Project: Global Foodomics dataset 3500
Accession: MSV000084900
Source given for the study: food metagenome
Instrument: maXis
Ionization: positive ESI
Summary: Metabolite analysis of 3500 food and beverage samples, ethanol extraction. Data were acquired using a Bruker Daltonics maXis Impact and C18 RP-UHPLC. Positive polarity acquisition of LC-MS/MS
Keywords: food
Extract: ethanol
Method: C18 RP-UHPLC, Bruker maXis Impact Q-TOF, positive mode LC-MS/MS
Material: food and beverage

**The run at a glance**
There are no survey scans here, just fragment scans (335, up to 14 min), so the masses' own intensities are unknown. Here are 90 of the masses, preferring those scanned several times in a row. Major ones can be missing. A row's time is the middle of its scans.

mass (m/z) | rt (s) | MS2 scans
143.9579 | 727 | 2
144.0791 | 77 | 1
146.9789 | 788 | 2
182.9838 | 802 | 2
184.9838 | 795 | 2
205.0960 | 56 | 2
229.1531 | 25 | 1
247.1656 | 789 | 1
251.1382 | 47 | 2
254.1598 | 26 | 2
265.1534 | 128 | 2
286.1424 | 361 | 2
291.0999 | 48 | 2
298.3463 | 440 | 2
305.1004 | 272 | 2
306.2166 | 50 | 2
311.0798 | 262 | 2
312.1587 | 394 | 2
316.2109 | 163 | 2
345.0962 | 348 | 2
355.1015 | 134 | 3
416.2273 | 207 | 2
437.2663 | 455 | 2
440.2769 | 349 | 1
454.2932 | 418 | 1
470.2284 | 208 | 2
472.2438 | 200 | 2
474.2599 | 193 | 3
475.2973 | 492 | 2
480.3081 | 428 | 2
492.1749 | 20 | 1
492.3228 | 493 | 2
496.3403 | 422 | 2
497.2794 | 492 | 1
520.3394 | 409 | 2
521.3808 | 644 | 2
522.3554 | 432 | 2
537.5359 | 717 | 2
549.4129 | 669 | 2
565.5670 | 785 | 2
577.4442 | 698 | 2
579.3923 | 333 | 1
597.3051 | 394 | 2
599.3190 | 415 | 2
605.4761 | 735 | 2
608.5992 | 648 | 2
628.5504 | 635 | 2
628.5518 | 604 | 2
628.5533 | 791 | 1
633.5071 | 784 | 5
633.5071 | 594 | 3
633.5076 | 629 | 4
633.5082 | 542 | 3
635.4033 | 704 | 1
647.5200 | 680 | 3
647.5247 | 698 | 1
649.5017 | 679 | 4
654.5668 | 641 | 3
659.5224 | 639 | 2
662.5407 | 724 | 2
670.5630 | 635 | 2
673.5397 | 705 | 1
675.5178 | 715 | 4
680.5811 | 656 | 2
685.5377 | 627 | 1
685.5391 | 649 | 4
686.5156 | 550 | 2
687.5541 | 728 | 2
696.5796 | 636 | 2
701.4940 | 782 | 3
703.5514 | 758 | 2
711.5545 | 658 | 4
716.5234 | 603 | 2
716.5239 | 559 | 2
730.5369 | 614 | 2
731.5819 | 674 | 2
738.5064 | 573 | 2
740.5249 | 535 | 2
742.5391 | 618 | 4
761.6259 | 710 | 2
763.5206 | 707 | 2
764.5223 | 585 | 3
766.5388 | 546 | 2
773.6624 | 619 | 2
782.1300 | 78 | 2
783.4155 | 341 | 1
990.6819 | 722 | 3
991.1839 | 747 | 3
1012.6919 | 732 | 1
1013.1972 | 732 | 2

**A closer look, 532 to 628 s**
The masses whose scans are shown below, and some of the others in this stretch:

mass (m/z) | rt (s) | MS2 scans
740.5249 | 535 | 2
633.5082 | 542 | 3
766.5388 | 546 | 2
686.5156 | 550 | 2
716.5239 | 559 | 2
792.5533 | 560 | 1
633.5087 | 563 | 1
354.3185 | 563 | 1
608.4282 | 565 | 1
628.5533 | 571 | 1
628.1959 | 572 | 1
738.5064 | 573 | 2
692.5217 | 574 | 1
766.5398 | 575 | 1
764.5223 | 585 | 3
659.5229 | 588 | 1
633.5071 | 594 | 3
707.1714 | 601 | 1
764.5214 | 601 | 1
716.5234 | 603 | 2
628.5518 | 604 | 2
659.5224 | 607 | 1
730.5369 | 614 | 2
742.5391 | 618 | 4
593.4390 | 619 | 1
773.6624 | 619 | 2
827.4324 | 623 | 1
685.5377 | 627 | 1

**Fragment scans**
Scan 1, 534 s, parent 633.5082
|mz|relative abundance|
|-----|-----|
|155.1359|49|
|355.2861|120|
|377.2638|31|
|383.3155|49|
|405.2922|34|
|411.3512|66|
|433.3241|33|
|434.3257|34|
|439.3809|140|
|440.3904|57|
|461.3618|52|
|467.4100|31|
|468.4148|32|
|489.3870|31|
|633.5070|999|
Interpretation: Ion formula C37H70NaO6+; adduct and structure open. This scan alone may not settle the call.

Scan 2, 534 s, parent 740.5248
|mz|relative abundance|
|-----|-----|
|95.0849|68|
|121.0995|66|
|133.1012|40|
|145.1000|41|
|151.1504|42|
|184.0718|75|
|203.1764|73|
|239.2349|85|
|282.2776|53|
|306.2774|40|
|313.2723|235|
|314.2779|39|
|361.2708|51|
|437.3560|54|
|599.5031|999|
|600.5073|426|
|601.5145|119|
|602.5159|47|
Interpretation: Ion formula C41H75NO8P+; adduct and structure open. Class: Glycerophospholipids.
Peak formulas, by exact mass: 95.0849 = C7H11+ | 121.0995 = C9H13+ | 133.1012 = C10H13+ | 145.1000 = C11H13+ | 184.0718 = C5H15NO4P+ | 203.1764 = C15H23+ | 239.2349 = C16H31O+ | 282.2776 = C18H36NO+ | 306.2774 = C20H36NO+ | 313.2723 = C19H37O3+ | 361.2708 = C23H37O3+ | 437.3560 = C27H49O4+ | 599.5031 = C39H67O4+ | 601.5145 = C39H69O4+

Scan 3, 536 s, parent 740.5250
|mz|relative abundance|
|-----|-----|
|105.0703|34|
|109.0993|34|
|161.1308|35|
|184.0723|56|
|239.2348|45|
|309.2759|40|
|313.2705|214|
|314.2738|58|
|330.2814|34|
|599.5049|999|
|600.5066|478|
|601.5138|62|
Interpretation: Ion formula C41H75NO8P+; adduct and structure open.

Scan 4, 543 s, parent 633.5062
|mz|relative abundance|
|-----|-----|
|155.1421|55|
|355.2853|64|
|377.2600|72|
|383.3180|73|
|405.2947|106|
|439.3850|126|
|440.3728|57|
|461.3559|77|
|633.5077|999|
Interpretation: Likely formula C37H70O6 ([M+Na]+, ion C37H70NaO6+). Class: Glycerolipids. This scan alone may not settle the call.
Peak formulas, by exact mass: 155.1421 = C10H19O+ | 355.2853 = C21H39O4+ | 377.2600 = C21H38NaO4+ | 405.2947 = C23H42NaO4+ | 439.3850 = C29H52NaO+ | 461.3559 = C27H50NaO4+ | 633.5077 = precursor

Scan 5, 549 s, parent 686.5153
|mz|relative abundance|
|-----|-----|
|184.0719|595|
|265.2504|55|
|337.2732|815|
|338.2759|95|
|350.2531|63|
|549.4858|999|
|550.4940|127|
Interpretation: Likely formula C38H72NO7P ([M+H]+, ion C38H73NO7P+). Class: Glycerophospholipids.
Peak formulas, by exact mass: 184.0719 = C5H15NO4P+ | 265.2504 = C18H33O+ | 337.2732 = C21H37O3+ | 549.4858 = C35H65O4+ | 550.4940 = C31H69NO4P+

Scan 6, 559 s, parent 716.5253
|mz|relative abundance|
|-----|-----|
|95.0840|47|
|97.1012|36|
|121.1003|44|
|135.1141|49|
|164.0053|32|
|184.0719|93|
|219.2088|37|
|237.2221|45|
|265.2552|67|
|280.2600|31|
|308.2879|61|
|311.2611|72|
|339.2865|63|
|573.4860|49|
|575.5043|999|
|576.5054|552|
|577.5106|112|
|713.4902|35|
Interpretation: Ion formula C39H75NO8P+; adduct and structure open. Class: Glycerophospholipids.
Peak formulas, by exact mass: 95.0840 = C7H11+ | 121.1003 = C9H13+ | 135.1141 = C10H15+ | 184.0719 = C5H15NO4P+ | 339.2865 = C21H39O3+ | 573.4860 = C37H65O4+ | 575.5043 = C37H67O4+ | 576.5054 = C33H71NO4P+

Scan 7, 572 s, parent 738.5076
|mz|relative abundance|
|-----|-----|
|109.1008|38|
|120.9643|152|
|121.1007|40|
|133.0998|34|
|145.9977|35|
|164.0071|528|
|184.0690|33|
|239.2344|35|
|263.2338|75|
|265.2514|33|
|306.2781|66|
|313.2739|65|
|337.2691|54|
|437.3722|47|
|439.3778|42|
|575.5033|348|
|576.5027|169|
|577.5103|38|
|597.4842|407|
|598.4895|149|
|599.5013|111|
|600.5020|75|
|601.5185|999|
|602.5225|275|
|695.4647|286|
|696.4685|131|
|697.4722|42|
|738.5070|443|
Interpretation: Likely formula C39H74NO8P ([M+Na]+, ion C39H74NNaO8P+). Class: Glycerophospholipids.
Peak formulas, by exact mass: 121.1007 = C9H13+ | 164.0071 = C2H8NNaO4P+ | 306.2781 = C20H36NO+ | 439.3778 = C27H51O4+ | 575.5033 = C37H67O4+ | 599.5013 = C37H68NaO4+ | 738.5070 = precursor

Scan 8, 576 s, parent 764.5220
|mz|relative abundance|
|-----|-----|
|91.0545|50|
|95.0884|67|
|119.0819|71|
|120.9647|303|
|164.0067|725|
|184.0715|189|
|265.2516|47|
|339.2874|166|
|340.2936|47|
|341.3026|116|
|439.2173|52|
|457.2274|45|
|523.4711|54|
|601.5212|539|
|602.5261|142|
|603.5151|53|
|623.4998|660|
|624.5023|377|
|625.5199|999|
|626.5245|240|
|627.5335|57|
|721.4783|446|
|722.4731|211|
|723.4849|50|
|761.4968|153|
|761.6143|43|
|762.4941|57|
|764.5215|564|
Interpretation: Ion formula C41H76NNaO8P+; adduct and structure open. Class: Glycerophospholipids.
Peak formulas, by exact mass: 91.0545 = C7H7+ | 164.0067 = C2H8NNaO4P+ | 265.2516 = C18H33O+ | 341.3026 = C21H41O3+ | 627.5335 = C39H72NaO4+ | 721.4783 = C39H71NaO8P+ | 722.4731 = C38H70NNaO8P+ | 764.5215 = precursor

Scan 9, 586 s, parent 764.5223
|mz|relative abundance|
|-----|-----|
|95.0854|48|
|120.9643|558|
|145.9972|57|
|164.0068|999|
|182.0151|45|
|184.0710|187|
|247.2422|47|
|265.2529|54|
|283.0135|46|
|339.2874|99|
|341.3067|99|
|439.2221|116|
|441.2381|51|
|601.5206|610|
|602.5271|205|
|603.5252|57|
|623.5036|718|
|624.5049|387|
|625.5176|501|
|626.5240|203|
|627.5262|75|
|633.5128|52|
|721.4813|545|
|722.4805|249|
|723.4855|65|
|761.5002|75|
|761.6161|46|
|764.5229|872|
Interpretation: Ion formula C41H76NNaO8P+; adduct and structure open.

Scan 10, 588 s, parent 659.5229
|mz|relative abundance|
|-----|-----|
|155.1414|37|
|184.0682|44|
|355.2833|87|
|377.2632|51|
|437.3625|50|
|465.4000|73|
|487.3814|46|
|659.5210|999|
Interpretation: Likely formula C39H72O6 ([M+Na]+, ion C39H72NaO6+). This scan alone may not settle the call.
Peak formulas, by exact mass: 155.1414 = C10H19O+ | 355.2833 = C21H39O4+ | 437.3625 = C27H49O4+ | 465.4000 = C31H54NaO+ | 659.5210 = precursor

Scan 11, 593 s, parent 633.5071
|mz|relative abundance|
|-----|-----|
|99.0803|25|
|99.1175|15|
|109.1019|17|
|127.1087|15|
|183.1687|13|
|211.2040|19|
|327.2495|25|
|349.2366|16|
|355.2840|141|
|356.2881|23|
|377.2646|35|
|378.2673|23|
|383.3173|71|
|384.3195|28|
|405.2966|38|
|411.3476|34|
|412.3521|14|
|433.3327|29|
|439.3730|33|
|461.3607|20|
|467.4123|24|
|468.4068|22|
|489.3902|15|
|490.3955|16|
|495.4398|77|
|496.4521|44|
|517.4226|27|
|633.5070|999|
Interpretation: Likely formula C37H70O6 ([M+Na]+, ion C37H70NaO6+). Class: Glycerolipids.
Peak formulas, by exact mass: 99.0803 = C6H11O+ | 99.1175 = C7H15+ | 109.1019 = C8H13+ | 211.2040 = C14H27O+ | 355.2840 = C21H39O4+ | 377.2646 = C21H38NaO4+ | 405.2966 = C23H42NaO4+ | 411.3476 = C25H47O4+ | 461.3607 = C27H50NaO4+ | 489.3902 = C29H54NaO4+ | 517.4226 = C31H58NaO4+ | 633.5070 = precursor

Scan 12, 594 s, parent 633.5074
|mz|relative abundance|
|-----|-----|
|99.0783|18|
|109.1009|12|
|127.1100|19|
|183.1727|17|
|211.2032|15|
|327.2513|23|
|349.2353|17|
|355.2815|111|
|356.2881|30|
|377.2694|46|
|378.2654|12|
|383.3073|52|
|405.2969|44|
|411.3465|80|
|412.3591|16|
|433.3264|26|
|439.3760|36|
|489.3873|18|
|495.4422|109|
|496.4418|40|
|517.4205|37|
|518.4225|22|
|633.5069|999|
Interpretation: Likely formula C37H70O6 ([M+Na]+, ion C37H70NaO6+). Class: Glycerolipids.
Peak formulas, by exact mass: 99.0783 = C6H11O+ | 109.1009 = C8H13+ | 127.1100 = C8H15O+ | 183.1727 = C12H23O+ | 211.2032 = C14H27O+ | 349.2353 = C19H34NaO4+ | 383.3073 = C21H44NaO4+ | 405.2969 = C23H42NaO4+ | 411.3465 = C25H47O4+ | 433.3264 = C25H46NaO4+ | 489.3873 = C29H54NaO4+ | 495.4422 = C31H59O4+ | 517.4205 = C31H58NaO4+ | 633.5069 = precursor

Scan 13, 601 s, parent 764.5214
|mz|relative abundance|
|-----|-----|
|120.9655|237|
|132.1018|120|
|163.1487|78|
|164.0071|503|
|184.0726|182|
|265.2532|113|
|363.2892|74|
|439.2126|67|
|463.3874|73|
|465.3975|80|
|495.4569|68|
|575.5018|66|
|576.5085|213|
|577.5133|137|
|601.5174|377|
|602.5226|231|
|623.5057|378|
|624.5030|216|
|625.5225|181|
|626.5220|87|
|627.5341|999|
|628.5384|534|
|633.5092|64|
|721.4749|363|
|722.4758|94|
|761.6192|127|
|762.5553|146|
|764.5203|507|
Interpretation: Tentative composition C43H75NO8P+.
Peak formulas, by exact mass: 132.1018 = C6H14NO2+ | 265.2532 = C18H33O+ | 495.4569 = C35H59O+ | 575.5018 = C37H67O4+ | 577.5133 = C37H69O4+ | 601.5174 = C39H69O4+ | 624.5030 = C37H71NO4P+ | 627.5341 = C41H71O4+ | 721.4749 = C41H70O8P+ | 764.5203 = precursor

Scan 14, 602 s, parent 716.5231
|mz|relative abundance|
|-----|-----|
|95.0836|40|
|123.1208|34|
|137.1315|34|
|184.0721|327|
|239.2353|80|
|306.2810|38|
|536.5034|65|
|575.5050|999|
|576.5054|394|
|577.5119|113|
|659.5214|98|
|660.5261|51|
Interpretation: Ion formula C39H75NO8P+; adduct and structure open.

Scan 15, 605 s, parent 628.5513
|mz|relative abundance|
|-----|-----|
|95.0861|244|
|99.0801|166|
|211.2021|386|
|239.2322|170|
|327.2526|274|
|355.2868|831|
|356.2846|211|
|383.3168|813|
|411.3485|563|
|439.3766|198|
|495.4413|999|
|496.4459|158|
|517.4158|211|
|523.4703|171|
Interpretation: Ion formula C37H74NO6+; adduct and structure open.

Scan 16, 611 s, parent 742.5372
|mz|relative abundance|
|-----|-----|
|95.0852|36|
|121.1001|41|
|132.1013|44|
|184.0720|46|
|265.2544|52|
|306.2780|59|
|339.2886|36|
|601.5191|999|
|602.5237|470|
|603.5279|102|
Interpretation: PE 36:3, C41H76NO8P, [M+H]+; phosphatidylethanolamine by its class-specific fragments.
Peak formulas, by exact mass: 121.1001 = C9H13+ | 132.1013 = C6H14NO2+ | 306.2780 = C20H36NO+ | 601.5191 = C39H69O4+

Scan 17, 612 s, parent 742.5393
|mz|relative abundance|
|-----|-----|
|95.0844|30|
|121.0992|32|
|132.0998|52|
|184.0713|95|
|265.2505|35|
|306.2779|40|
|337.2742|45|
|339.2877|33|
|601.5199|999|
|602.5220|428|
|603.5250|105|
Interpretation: Ion formula C41H77NO8P+; adduct and structure open. Class: Glycerophospholipids.
Peak formulas, by exact mass: 132.0998 = C6H14NO2+ | 184.0713 = C5H15NO4P+ | 306.2779 = C20H36NO+ | 601.5199 = C39H69O4+

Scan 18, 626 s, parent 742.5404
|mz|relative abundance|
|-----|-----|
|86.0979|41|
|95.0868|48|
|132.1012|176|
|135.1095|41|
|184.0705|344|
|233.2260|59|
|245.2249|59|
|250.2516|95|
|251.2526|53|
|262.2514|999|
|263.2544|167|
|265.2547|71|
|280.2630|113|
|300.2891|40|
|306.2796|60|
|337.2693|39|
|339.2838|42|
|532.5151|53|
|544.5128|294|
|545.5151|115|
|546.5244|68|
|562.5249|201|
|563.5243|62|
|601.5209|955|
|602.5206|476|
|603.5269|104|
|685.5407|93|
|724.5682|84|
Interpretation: Tentative composition C41H77NO8P+. Class: Glycerophospholipids.
Peak formulas, by exact mass: 132.1012 = C6H14NO2+ | 184.0705 = C5H15NO4P+ | 233.2260 = C17H29+ | 245.2249 = C18H29+ | 250.2516 = C17H32N+ | 262.2514 = C18H32N+ | 280.2630 = C18H34NO+ | 300.2891 = C18H38NO2+ | 306.2796 = C20H36NO+ | 339.2838 = C21H39O3+ | 602.5206 = C35H73NO4P+

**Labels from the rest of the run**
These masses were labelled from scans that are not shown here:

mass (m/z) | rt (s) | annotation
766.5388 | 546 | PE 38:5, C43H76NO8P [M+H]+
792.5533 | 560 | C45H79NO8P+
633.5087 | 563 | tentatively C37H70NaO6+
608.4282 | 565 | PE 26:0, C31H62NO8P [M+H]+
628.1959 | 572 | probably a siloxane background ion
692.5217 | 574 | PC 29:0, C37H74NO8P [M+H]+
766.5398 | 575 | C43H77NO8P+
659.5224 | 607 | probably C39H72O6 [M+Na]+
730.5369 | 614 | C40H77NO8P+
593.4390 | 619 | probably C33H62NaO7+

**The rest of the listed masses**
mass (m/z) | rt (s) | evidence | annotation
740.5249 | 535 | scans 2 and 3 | C41H75NO8P+
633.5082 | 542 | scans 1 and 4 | probably C37H70O6 [M+Na]+
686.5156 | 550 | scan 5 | probably C38H72NO7P [M+H]+
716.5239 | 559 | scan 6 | C39H75NO8P+
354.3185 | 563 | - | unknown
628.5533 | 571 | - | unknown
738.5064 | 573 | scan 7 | probably C39H74NO8P [M+Na]+
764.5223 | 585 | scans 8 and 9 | C41H76NNaO8P+
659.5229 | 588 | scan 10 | probably C39H72O6 [M+Na]+
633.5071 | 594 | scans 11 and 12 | probably C37H70O6 [M+Na]+
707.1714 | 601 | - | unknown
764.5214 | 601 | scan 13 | tentatively C43H75NO8P+
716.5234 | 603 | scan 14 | probably C39H75NO8P+
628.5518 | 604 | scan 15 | probably C37H74NO6+
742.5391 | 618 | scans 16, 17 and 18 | PE 36:3, C41H76NO8P [M+H]+
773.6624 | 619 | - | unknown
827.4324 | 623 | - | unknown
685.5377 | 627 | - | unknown